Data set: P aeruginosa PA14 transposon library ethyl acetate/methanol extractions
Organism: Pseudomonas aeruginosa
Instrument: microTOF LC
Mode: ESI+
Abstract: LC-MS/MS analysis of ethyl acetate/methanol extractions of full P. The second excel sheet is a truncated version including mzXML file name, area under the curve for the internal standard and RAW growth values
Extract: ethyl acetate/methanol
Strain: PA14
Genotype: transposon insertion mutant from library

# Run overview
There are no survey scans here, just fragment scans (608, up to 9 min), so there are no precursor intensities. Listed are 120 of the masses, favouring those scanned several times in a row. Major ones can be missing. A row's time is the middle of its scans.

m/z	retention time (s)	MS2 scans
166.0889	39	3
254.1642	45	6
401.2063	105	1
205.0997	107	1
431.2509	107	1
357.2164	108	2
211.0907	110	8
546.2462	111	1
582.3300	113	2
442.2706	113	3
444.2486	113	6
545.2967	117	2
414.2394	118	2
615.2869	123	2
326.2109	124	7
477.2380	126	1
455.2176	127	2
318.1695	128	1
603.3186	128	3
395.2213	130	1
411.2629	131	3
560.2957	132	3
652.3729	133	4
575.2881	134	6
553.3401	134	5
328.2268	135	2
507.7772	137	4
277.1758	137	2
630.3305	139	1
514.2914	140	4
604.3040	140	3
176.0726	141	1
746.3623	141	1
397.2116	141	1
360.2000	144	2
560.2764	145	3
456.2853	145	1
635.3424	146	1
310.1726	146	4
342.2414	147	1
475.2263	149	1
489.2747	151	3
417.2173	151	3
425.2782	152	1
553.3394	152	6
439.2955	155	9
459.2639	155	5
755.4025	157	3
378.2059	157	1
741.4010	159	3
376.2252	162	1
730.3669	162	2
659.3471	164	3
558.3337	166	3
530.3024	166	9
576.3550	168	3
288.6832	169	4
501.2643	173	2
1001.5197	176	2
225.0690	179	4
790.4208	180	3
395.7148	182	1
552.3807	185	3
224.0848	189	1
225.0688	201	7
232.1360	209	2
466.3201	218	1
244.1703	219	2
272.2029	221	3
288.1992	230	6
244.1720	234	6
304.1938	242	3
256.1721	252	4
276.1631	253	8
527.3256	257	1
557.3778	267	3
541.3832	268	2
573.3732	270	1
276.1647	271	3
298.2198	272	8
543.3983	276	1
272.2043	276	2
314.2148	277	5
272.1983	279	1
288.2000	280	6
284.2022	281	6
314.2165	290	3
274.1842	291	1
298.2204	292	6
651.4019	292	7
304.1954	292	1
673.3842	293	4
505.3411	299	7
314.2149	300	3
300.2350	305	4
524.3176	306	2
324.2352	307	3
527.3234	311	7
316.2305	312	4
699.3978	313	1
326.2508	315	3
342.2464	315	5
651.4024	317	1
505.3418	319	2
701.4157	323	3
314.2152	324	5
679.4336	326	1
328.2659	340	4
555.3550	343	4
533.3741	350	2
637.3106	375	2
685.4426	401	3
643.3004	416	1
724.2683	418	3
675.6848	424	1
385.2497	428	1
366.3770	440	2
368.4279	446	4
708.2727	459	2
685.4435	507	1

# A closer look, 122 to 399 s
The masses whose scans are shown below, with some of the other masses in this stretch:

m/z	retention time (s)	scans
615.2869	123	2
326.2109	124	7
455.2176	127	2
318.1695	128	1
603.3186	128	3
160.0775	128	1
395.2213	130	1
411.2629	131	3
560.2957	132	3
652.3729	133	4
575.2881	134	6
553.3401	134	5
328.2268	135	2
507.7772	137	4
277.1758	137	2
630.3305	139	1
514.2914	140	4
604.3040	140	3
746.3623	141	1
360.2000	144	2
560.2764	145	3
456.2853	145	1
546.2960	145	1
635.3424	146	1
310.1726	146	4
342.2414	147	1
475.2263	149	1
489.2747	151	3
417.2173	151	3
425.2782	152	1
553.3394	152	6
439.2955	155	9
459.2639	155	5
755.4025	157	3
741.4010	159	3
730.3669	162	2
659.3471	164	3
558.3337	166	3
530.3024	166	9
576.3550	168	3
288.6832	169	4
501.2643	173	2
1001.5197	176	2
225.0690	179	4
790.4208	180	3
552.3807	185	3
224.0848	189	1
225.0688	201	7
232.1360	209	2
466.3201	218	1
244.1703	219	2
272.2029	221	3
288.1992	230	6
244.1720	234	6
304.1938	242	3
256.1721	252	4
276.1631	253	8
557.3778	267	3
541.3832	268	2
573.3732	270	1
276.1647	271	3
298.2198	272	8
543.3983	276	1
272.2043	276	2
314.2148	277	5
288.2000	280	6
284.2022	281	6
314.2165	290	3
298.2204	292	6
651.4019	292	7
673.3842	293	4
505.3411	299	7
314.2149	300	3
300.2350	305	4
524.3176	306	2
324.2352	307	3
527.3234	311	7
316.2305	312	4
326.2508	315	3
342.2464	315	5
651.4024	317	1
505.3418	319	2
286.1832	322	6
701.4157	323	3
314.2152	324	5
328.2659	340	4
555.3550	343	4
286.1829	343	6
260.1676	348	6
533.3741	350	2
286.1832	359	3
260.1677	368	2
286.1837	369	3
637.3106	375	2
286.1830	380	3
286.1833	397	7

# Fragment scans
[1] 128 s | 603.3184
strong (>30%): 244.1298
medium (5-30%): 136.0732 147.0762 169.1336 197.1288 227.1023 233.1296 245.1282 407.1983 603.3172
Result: Likely CC(C)C(N)C(=O)N1CCCC1C(=O)NC(Cc1ccc(O)cc1)C(=O)N1CCCC1C(=O)NC(CCC(N)=O)C(=O)O or a close isomer (C29H42N6O8, [M+H]+). Class: Polypeptides.
Peak assignments:
- m/z 147.0762 C5H11N2O3+
- m/z 169.1336 C9H17N2O+
- m/z 197.1288 C10H17N2O2+
- m/z 233.1296 C13H17N2O2+
- m/z 244.1298 C10H18N3O4+
- m/z 245.1282 C14H17N2O2+
- m/z 407.1983 C24H27N2O4+
- m/z 603.3172 C29H43N6O8+ (precursor)

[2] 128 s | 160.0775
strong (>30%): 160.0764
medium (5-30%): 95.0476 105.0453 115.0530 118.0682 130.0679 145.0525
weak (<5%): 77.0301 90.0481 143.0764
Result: Best ion formula, uncertain: C10H10NO+. A better scan would help confirm this.

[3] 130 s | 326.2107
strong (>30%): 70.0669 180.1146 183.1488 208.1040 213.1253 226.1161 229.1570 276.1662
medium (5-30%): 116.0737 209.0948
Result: Best ion formula, uncertain: C16H28N3O4+. A better scan would help confirm this.
Possible structures for C16H27N3O4 [M+H]+ (probability):
- Ile-Pro-Pro, CCC(C)C(N)C(=O)N1CCCC1C(=O)N1CCCC1C(=O)O 0.22
- Leu-Pro-Pro, CC(C)CC(N)C(=O)N1CCCC1C(=O)N1CCCC1C(=O)O 0.18
- Pro-Ile-Pro, CCC(C)C(NC(=O)C1CCCN1)C(=O)N1CCCC1C(=O)O 0.05
- Pro-Leu-Pro, CC(C)CC(NC(=O)C1CCCN1)C(=O)N1CCCC1C(=O)O 0.04
- not listed 0.51
Peak assignments:
- m/z 70.0669 C4H8N+
- m/z 183.1488 C10H19N2O+
- m/z 226.1161 C10H16N3O3+

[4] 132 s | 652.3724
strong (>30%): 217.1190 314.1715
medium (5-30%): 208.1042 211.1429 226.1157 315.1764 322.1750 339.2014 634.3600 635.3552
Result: Likely formula C30H49N7O9 ([M+H]+, ion C30H50N7O9+). Class: Polypeptides.
Possible structures for C30H49N7O9 [M+H]+ (probability):
- CC(C)CC(NC(=O)C1CCCN1C(=O)C(N)CCC(N)=O)C(=O)N1CCCC1C(=O)N1CCCC1C(=O)NC(C(=O)O)C(C)O (in silico) 0.13
- not listed 0.87
Peak assignments:
- m/z 208.1042 C5H14N5O4+
- m/z 211.1429 C11H19N2O2+
- m/z 226.1157 C5H16N5O5+
- m/z 634.3600 C30H48N7O8+ loss of H2O

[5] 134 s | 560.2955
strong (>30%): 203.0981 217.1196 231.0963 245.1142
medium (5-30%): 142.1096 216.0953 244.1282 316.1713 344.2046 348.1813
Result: Likely formula C24H41N5O10 ([M+H]+, ion C24H42N5O10+). Class: Polypeptides. A better scan would help confirm this.
Possible structures for C24H41N5O10 [M+H]+ (probability):
- CCC(C)C(NC(=O)C(CCC(=O)O)NC(=O)C(N)C(C)O)C(=O)N1CCCC1C(=O)NC(C(=O)O)C(C)O (in silico) 0.11
- CC(C)CC(NC(=O)C(CCC(=O)O)NC(=O)C(N)C(C)O)C(=O)N1CCCC1C(=O)NC(C(=O)O)C(C)O (in silico) 0.07
- not listed 0.82
Peak assignments:
- m/z 142.1096 C5H12N5+
- m/z 217.1196 C9H17N2O4+
- m/z 231.0963 C9H15N2O5+
- m/z 244.1282 C10H18N3O4+
- m/z 316.1713 C10H26N3O8+
- m/z 348.1813 C19H26NO5+

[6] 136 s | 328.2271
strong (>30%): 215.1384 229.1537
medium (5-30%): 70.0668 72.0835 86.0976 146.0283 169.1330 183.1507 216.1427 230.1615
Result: Best ion formula, uncertain: C16H30N3O4+. A better scan would help confirm this.
Possible structures for C16H29N3O4 [M+H]+ (probability):
- Ile-Pro-Val, CCC(C)C(N)C(=O)N1CCCC1C(=O)NC(C(=O)O)C(C)C 0.15
- CCC(C)C(NC(=O)C1CCCN1C(=O)C(N)C(C)C)C(=O)O 0.08
- Leu-Pro-Val, CC(C)CC(N)C(=O)N1CCCC1C(=O)NC(C(=O)O)C(C)C 0.05
- Diprotin B, CC(C)CC(NC(=O)C1CCCN1C(=O)C(N)C(C)C)C(=O)O 0.04
- not listed 0.68
Peak assignments:
- m/z 70.0668 C4H8N+
- m/z 86.0976 C5H12N+
- m/z 169.1330 C9H17N2O+
- m/z 183.1507 C10H19N2O+
- m/z 215.1384 C10H19N2O3+
- m/z 229.1537 C11H21N2O3+ loss of C5H9NO

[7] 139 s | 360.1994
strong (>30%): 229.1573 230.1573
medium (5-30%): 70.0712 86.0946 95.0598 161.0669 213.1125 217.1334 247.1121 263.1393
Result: Best ion formula, uncertain: C16H30N3O4S+. A better scan would help confirm this.
Possible structures for C16H29N3O4S [M+H]+ (probability):
- Met-Pro-Ile, CCC(C)C(NC(=O)C1CCCN1C(=O)C(N)CCSC)C(=O)O 0.17
- CSCCC(N)C(=O)N1CCC(C(=O)NC(C(=O)O)C(C)C)CC1 0.11
- Met-Pro-Leu, CSCCC(N)C(=O)N1CCCC1C(=O)NC(CC(C)C)C(=O)O 0.05
- not listed 0.67
Peak assignments:
- m/z 86.0946 C5H12N+
- m/z 95.0598 C5H7N2+
- m/z 213.1125 C11H17O4+
- m/z 217.1334 C13H17N2O+
- m/z 230.1573 C12H24NOS+

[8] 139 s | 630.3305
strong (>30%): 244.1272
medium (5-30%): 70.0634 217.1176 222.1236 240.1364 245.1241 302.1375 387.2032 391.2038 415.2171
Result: Best ion formula, uncertain: C30H44N7O8+. A better scan would help confirm this.
Possible structures for C30H43N7O8 [M+H]+ (probability):
- NCCCCC(NC(=O)C1CCC(=O)N1)C(=O)NC(Cc1ccccc1)C(=O)N1CCCC1C(=O)NC(CCC(N)=O)C(=O)O (in silico) 0.11
- not listed 0.89
Peak assignments:
- m/z 70.0634 C4H8N+
- m/z 222.1236 C11H16N3O2+
- m/z 245.1241 C9H17N4O4+
- m/z 415.2171 C18H31N4O7+

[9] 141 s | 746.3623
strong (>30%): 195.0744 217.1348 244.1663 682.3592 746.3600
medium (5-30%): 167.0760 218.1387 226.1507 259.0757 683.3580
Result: Best ion formula, uncertain: C35H52N7O9S+. A better scan would help confirm this.
Possible structures for C35H51N7O9S [M+H]+ (probability):
- CS(=O)CCC(NC(=O)C1CCC(=O)N1)C(=O)N1CCCC1C(=O)NC(Cc1ccccc1)C(=O)N1CCCC1C(=O)NC(CCCCN)C(=O)O (in silico) 0.12
- not listed 0.88
Peak assignments:
- m/z 226.1507 C6H20N5O4+
- m/z 244.1663 C11H22N3O3+
- m/z 746.3600 C35H52N7O9S+ (precursor)

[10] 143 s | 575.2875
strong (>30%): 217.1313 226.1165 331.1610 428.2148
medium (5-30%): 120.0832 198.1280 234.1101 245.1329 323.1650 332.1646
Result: Tentatively NC(=O)CCC(NC(=O)C1CCCN1C(=O)C1CCCN1C(=O)C(N)Cc1ccccc1)C(=O)NC(CO)C(=O)O or a related isomer (C27H38N6O8, [M+H]+). A better scan would help confirm this.
Peak assignments:
- m/z 198.1280 C14H16N+

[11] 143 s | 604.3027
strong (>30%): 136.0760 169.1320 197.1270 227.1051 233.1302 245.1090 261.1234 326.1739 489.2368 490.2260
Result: Tentatively beta-casochemotide-1, CC(C)C(NC(=O)C1CCCN1C(=O)C(N)Cc1ccc(O)cc1)C(=O)NC(CCC(=O)O)C(=O)N1CCCC1C(=O)O or a related isomer (C29H41N5O9, [M+H]+).
Peak assignments:
- m/z 136.0760 C8H10NO+
- m/z 261.1234 C14H17N2O3+
- m/z 489.2368 C24H33N4O7+
- m/z 490.2260 C23H32N5O7+

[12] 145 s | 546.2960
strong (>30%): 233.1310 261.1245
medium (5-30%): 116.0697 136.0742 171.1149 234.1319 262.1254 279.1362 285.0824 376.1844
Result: Tentatively CC(N)C(=O)NC(C(=O)N1CCCC1C(=O)NC(Cc1ccc(O)cc1)C(=O)N1CCCC1C(=O)O)C(C)C or a related isomer (C27H39N5O7, [M+H]+).
Peak assignments:
- m/z 116.0697 C5H10NO2+
- m/z 171.1149 C13H15+
- m/z 285.0824 C10H13N4O6+

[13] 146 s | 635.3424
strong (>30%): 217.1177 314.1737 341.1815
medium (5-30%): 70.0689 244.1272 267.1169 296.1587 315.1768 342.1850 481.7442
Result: Best ion formula, uncertain: C30H47N6O9+. A better scan would help confirm this.

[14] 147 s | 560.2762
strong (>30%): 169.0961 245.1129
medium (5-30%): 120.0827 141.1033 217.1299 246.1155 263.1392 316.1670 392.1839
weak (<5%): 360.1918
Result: Likely CC(N)C(=O)N1CCCC1C(=O)NC(Cc1ccccc1)C(=O)N1CCCC1C(=O)NC(CCC(=O)O)C(=O)O or a close isomer (C27H37N5O8, [M+H]+). Class: Polypeptides.
Peak assignments:
- m/z 141.1033 C7H13N2O+
- m/z 169.0961 C8H13N2O2+
- m/z 217.1299 C8H17N4O3+
- m/z 245.1129 C10H17N2O5+
- m/z 263.1392 C14H19N2O3+

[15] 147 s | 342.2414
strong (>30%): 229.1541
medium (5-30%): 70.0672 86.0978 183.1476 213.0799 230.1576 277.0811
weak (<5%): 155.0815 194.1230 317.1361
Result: Likely formula C17H31N3O4 ([M+H]+, ion C17H32N3O4+). A better scan would help confirm this.
Possible structures for C17H31N3O4 [M+H]+ (probability):
- diprotin A, CCC(C)C(N)C(=O)N1CCCC1C(=O)NC(C(=O)O)C(C)CC 0.29
- CCC(C)C(N)C(=O)N1CCC(C(=O)NC(C(=O)O)C(C)C)CC1 0.07
- CC(C)CC(N)C(=O)N1CCC(C(=O)NC(C(=O)O)C(C)C)CC1 0.04
- Ile-Pro-Leu, CCC(C)C(N)C(=O)N1CCCC1C(=O)NC(CC(C)C)C(=O)O 0.03
- not listed 0.57
Peak assignments:
- m/z 86.0978 C5H12N+
- m/z 183.1476 C10H19N2O+
- m/z 229.1541 C11H21N2O3+

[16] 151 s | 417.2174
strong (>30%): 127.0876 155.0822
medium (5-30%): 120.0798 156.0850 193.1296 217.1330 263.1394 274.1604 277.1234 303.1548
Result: Likely formula C21H28N4O5 ([M+H]+, ion C21H29N4O5+). A better scan would help confirm this.
Possible structures for C21H28N4O5 [M+H]+ (probability):
- NC(Cc1ccccc1)C(=O)N1CCCC1C(=O)NCC(=O)N1CCCC1C(=O)O 0.15
- NCC(=O)N1CCCC1C(=O)NC(Cc1ccccc1)C(=O)N1CCCC1C(=O)O (in silico) 0.03
- O=C(CNC(=O)C1CCCN1)NC(Cc1ccccc1)C(=O)N1CCCC1C(=O)O (in silico) 0.03
- not listed 0.79
Peak assignments:
- m/z 120.0798 C8H10N+
- m/z 127.0876 C6H11N2O+
- m/z 155.0822 C7H11N2O2+
- m/z 193.1296 C6H17N4O3+
- m/z 217.1330 C13H17N2O+
- m/z 263.1394 C14H19N2O3+
- m/z 274.1604 C20H20N+
- m/z 277.1234 C19H17O2+

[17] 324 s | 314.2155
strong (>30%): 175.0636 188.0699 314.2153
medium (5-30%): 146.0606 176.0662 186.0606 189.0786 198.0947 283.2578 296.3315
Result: Likely formula C20H27NO2 ([M+H]+, ion C20H28NO2+). A better scan would help confirm this.
Possible structures for C20H27NO2 [M+H]+ (probability):
- 1-hydroxy-2-[(Z)-undec-4-enyl]quinolin-4-one, CCCCCCC=CCCCc1cc(=O)c2ccccc2n1O 0.25
- 1-methoxy-3-methyl-2-[(E)-non-2-enyl]quinolin-4-one, CCCCCCC=CCc1c(C)c(=O)c2ccccc2n1OC 0.05
- 2-((Z)-undec-4'-enyl)-4-hydroxyquinoline N-oxide, CCCCCCC=CCCCc1cc(O)c2ccccc2[n+]1[O-] 0.04
- not listed 0.66
Peak assignments:
- m/z 146.0606 C9H8NO+
- m/z 188.0699 C11H10NO2+

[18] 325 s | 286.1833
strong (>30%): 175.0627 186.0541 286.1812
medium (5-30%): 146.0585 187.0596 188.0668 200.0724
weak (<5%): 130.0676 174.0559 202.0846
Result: Likely calcium adduct ion: CaC15H29NNa+.

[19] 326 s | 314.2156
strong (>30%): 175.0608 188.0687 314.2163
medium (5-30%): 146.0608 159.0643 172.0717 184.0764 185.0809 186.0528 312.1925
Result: Likely calcium adduct ion: CaC17H33NNa+.

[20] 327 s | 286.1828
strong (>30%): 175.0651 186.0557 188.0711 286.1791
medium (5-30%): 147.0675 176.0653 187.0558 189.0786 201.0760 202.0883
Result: Likely calcium adduct ion: CaC15H29NNa+.

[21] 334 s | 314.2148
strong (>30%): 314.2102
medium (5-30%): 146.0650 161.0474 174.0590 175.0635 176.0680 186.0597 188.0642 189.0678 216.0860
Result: Best ion formula, uncertain: C20H28NO2+. A better scan would help confirm this.

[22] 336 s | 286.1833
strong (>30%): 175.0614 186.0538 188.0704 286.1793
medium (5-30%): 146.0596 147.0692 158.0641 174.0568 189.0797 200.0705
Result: Likely calcium adduct ion: CaC15H29NNa+.

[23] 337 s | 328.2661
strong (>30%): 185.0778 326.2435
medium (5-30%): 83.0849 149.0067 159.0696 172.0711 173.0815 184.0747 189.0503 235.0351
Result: Best ion formula, uncertain: C22H34NO+. A better scan would help confirm this. Some main peaks are unassigned, so the spectrum may be mixed.

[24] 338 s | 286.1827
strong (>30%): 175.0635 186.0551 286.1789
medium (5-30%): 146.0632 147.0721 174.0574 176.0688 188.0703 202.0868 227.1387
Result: Likely calcium adduct ion: CaC17H28N+.

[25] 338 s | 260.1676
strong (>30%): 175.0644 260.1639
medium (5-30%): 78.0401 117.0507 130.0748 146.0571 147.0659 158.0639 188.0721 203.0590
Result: Best ion formula, uncertain: C16H22NO2+. A better scan would help confirm this.

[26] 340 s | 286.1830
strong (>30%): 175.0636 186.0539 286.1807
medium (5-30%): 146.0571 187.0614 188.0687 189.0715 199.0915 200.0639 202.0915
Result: Likely calcium adduct ion: CaC15H29NNa+.

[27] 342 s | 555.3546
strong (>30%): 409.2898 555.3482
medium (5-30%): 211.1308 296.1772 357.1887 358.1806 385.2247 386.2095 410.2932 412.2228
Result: Likely formula C28H52O9 ([M+Na]+, ion C28H52NaO9+). A better scan would help confirm this.
Possible structures for C28H52O9 [M+Na]+ (probability):
- CCCCCCCCCC(CC(=O)O)OC(=O)CC(CCCCCCC)OC1OC(C)C(O)C(O)C1O 0.30
- CCCCCCCCCC(CC(=O)OC(CCCCCCC)CC(=O)O)OC1OC(C)C(O)C(O)C1O 0.10
- not listed 0.60
Peak assignments:
- m/z 385.2247 C20H33O7+
- m/z 409.2898 C22H42NaO5+
- m/z 555.3482 C28H52NaO9+ (precursor)

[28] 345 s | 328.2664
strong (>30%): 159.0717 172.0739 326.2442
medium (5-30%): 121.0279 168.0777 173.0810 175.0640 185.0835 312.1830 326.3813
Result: Best ion formula, uncertain: C22H34NO+. A better scan would help confirm this.

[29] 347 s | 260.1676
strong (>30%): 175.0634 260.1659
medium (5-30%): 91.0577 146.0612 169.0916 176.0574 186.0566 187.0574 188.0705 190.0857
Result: Likely calcium adduct ion: CaC15H26N+.

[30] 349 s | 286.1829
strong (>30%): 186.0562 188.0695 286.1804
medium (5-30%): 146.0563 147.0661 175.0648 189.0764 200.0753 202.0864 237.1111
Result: Best ion formula, uncertain: C18H24NO2+.
Possible structures for C18H23NO2 [M+H]+ (probability):
- 1-hydroxy-2-(non-1-en-1-yl)quinolin-4-one, CCCCCCCC=Cc1cc(=O)c2ccccc2n1O 0.32
- not listed 0.68
Peak assignments:
- m/z 186.0562 C11H8NO2+
- m/z 188.0695 C11H10NO2+ loss of C7H14
- m/z 202.0864 C12H12NO2+ loss of C6H12
- m/z 286.1804 C18H24NO2+ (precursor)

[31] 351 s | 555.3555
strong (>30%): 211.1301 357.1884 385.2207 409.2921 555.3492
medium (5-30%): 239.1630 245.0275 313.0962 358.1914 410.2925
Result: Tentatively CCCCCCCCCC(CC(=O)O)OC(=O)CC(CCCCCCC)OC1OC(C)C(O)C(O)C1O or a related isomer (C28H52O9, [M+Na]+).
Possible structures for C28H52O9 [M+Na]+ (probability):
- CCCCCCCCCC(CC(=O)O)OC(=O)CC(CCCCCCC)OC1OC(C)C(O)C(O)C1O 0.41
- CCCCCCCCCC(CC(=O)OC(CCCCCCC)CC(=O)O)OC1OC(C)C(O)C(O)C1O 0.14
- not listed 0.45
Peak assignments:
- m/z 211.1301 C10H20NaO3+
- m/z 409.2921 C22H42NaO5+
- m/z 555.3492 C28H52NaO9+ (precursor)

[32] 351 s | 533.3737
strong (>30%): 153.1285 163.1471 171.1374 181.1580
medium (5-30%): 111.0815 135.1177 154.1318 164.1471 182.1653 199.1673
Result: Likely formula C28H52O9 ([M+H]+, ion C28H53O9+). Class: Fatty Acyls.
Peak assignments:
- m/z 111.0815 C7H11O+
- m/z 135.1177 C10H15+
- m/z 153.1285 C10H17O+
- m/z 163.1471 C12H19+
- m/z 171.1374 C10H19O2+
- m/z 181.1580 C12H21O+
- m/z 199.1673 C12H23O2+

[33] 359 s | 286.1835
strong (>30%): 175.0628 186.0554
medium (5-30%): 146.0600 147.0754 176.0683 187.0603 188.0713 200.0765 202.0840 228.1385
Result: Likely calcium adduct ion: CaC15H29NNa+.

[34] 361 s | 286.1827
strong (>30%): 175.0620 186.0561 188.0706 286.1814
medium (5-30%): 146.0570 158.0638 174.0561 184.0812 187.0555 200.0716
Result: Likely calcium adduct ion: CaC15H29NNa+.

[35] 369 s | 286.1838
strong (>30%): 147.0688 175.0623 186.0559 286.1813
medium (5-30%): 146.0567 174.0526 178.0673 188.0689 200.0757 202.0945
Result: Likely formula C18H23NO2 ([M+H]+, ion C18H24NO2+). A better scan would help confirm this.
Peak assignments:
- m/z 186.0559 C11H8NO2+
- m/z 188.0689 C11H10NO2+ loss of C7H14
- m/z 286.1813 C18H24NO2+ (precursor)

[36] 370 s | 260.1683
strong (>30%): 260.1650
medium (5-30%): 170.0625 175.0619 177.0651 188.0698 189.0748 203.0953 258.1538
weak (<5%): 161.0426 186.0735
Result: Likely calcium adduct ion: CaC15H26N+. A better scan would help confirm this.

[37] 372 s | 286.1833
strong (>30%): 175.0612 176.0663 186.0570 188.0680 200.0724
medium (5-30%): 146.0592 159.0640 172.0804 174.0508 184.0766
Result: Likely formula C18H23NO2 ([M+H]+, ion C18H24NO2+). A better scan would help confirm this.
Possible structures for C18H23NO2 [M+H]+ (probability):
- 1-hydroxy-2-(non-1-en-1-yl)quinolin-4-one, CCCCCCCC=Cc1cc(=O)c2ccccc2n1O 0.23
- CCCCCCCC=Cc1[nH]c2ccccc2c(=O)c1O (in silico) 0.08
- not listed 0.69
Peak assignments:
- m/z 146.0592 C9H8NO+
- m/z 184.0766 C12H10NO+
- m/z 186.0570 C11H8NO2+
- m/z 200.0724 C12H10NO2+ loss of C6H14

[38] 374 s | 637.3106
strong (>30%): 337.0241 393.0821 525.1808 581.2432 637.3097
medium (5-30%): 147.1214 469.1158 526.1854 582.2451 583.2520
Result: Best ion formula, uncertain: C33H51O8P2+.
Possible structures for C33H50O8P2 [M+H]+ (probability):
- CC(C)(C)c1ccc(OP2(=O)OCC3(CO2)COP(=O)(Oc2ccc(C(C)(C)C)cc2C(C)(C)C)OC3)c(C(C)(C)C)c1 0.47
- not listed 0.53
Peak assignments:
- m/z 393.0821 C15H23O8P2+
- m/z 469.1158 C21H27O8P2+
- m/z 525.1808 C25H35O8P2+
- m/z 581.2432 C29H43O8P2+ loss of C4H8
- m/z 583.2520 C29H45O8P2+ loss of C4H6
- m/z 637.3097 C33H51O8P2+ (precursor)

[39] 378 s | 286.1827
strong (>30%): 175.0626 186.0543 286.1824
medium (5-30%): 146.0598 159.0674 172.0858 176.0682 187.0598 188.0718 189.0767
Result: Likely calcium adduct ion: CaC15H29NNa+.

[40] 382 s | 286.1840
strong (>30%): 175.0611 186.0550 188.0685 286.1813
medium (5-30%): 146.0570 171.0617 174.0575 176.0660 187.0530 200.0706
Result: Likely calcium adduct ion: CaC15H29NNa+.

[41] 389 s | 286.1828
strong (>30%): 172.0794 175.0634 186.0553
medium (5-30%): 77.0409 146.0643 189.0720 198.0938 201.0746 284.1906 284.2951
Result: Best ion formula, uncertain: C18H24NO2+.

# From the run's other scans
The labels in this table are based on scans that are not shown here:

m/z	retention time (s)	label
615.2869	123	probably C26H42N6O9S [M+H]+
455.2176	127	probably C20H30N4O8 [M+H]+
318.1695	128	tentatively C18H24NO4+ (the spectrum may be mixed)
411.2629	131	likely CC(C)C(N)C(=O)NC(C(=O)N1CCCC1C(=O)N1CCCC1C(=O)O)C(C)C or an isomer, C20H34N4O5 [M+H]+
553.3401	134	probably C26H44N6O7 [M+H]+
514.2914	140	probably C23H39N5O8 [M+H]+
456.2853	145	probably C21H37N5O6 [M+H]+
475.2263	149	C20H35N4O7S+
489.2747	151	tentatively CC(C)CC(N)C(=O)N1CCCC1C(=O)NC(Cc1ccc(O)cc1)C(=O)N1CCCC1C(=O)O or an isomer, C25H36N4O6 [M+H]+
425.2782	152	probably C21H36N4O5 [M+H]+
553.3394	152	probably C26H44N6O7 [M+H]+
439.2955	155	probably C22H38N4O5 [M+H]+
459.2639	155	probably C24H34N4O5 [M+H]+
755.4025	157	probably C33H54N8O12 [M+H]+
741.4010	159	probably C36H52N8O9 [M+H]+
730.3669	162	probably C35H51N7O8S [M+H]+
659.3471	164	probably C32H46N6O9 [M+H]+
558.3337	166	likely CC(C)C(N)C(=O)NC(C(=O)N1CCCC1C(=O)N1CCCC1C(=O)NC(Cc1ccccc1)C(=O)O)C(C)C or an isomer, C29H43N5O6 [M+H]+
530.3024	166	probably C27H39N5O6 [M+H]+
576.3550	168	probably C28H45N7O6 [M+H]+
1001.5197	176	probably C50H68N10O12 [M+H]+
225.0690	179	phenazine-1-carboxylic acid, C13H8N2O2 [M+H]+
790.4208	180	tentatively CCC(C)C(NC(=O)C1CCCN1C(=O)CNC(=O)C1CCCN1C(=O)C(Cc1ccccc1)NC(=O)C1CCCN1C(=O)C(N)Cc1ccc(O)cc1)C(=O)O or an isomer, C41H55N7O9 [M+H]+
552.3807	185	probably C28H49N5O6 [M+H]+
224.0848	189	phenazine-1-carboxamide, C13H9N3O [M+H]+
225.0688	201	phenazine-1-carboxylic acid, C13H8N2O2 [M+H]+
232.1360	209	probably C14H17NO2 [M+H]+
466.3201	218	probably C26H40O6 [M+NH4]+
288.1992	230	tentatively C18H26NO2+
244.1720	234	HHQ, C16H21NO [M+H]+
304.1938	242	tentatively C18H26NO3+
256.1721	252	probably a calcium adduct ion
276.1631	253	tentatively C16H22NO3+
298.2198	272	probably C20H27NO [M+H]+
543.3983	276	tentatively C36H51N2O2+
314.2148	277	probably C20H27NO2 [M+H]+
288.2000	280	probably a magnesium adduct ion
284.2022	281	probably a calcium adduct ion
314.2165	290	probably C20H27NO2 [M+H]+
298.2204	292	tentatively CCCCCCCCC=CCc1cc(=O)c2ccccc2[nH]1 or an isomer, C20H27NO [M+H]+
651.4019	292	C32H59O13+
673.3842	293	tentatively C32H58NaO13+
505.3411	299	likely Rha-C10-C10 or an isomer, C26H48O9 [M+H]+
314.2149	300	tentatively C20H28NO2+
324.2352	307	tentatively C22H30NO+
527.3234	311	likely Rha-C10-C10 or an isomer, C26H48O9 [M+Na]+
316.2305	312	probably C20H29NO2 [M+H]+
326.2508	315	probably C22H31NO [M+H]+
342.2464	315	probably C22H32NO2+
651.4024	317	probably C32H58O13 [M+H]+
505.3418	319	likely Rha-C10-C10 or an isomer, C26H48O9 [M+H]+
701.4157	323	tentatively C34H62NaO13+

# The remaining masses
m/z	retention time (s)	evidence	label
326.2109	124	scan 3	tentatively C16H28N3O4+
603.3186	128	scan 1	likely CC(C)C(N)C(=O)N1CCCC1C(=O)NC(Cc1ccc(O)cc1)C(=O)N1CCCC1C(=O)NC(CCC(N)=O)C(=O)O or an isomer, C29H42N6O8 [M+H]+
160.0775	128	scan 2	tentatively C10H10NO+
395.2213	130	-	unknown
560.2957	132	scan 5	probably C24H41N5O10 [M+H]+
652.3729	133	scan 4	probably C30H49N7O9 [M+H]+
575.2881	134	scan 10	tentatively NC(=O)CCC(NC(=O)C1CCCN1C(=O)C1CCCN1C(=O)C(N)Cc1ccccc1)C(=O)NC(CO)C(=O)O or an isomer, C27H38N6O8 [M+H]+
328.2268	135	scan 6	tentatively C16H30N3O4+
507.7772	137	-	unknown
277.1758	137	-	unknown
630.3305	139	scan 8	tentatively C30H44N7O8+
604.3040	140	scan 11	tentatively beta-casochemotide-1 or an isomer, C29H41N5O9 [M+H]+
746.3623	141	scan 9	tentatively C35H52N7O9S+
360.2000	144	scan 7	tentatively C16H30N3O4S+
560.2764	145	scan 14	likely CC(N)C(=O)N1CCCC1C(=O)NC(Cc1ccccc1)C(=O)N1CCCC1C(=O)NC(CCC(=O)O)C(=O)O or an isomer, C27H37N5O8 [M+H]+
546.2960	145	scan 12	tentatively CC(N)C(=O)NC(C(=O)N1CCCC1C(=O)NC(Cc1ccc(O)cc1)C(=O)N1CCCC1C(=O)O)C(C)C or an isomer, C27H39N5O7 [M+H]+
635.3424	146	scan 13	tentatively C30H47N6O9+
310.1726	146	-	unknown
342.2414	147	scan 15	probably C17H31N3O4 [M+H]+
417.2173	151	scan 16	probably C21H28N4O5 [M+H]+
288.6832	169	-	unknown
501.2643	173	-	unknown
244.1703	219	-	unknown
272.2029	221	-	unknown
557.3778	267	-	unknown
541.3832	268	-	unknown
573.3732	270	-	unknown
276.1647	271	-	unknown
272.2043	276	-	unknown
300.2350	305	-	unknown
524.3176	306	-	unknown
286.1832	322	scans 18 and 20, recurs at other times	probably a calcium adduct ion (perhaps background, or a peak's tail)
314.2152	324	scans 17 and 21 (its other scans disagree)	probably C20H27NO2 [M+H]+
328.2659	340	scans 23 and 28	tentatively C22H34NO+ (the spectrum may be mixed)
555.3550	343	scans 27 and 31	tentatively CCCCCCCCCC(CC(=O)O)OC(=O)CC(CCCCCCC)OC1OC(C)C(O)C(O)C1O or an isomer, C28H52O9 [M+Na]+
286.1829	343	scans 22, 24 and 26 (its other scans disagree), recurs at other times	probably a calcium adduct ion (perhaps background, or a peak's tail)
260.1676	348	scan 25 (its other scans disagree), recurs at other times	tentatively C16H22NO2+ (perhaps background, or a peak's tail)
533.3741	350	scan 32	probably C28H52O9 [M+H]+
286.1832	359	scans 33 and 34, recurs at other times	probably a calcium adduct ion (perhaps background, or a peak's tail)
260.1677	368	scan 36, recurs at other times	probably a calcium adduct ion (perhaps background, or a peak's tail)
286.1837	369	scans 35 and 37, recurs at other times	probably C18H23NO2 [M+H]+ (perhaps background, or a peak's tail)
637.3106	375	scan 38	tentatively C33H51O8P2+
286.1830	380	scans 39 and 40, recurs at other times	probably a calcium adduct ion (perhaps background, or a peak's tail)
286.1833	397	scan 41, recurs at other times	tentatively C18H24NO2+ (perhaps background, or a peak's tail)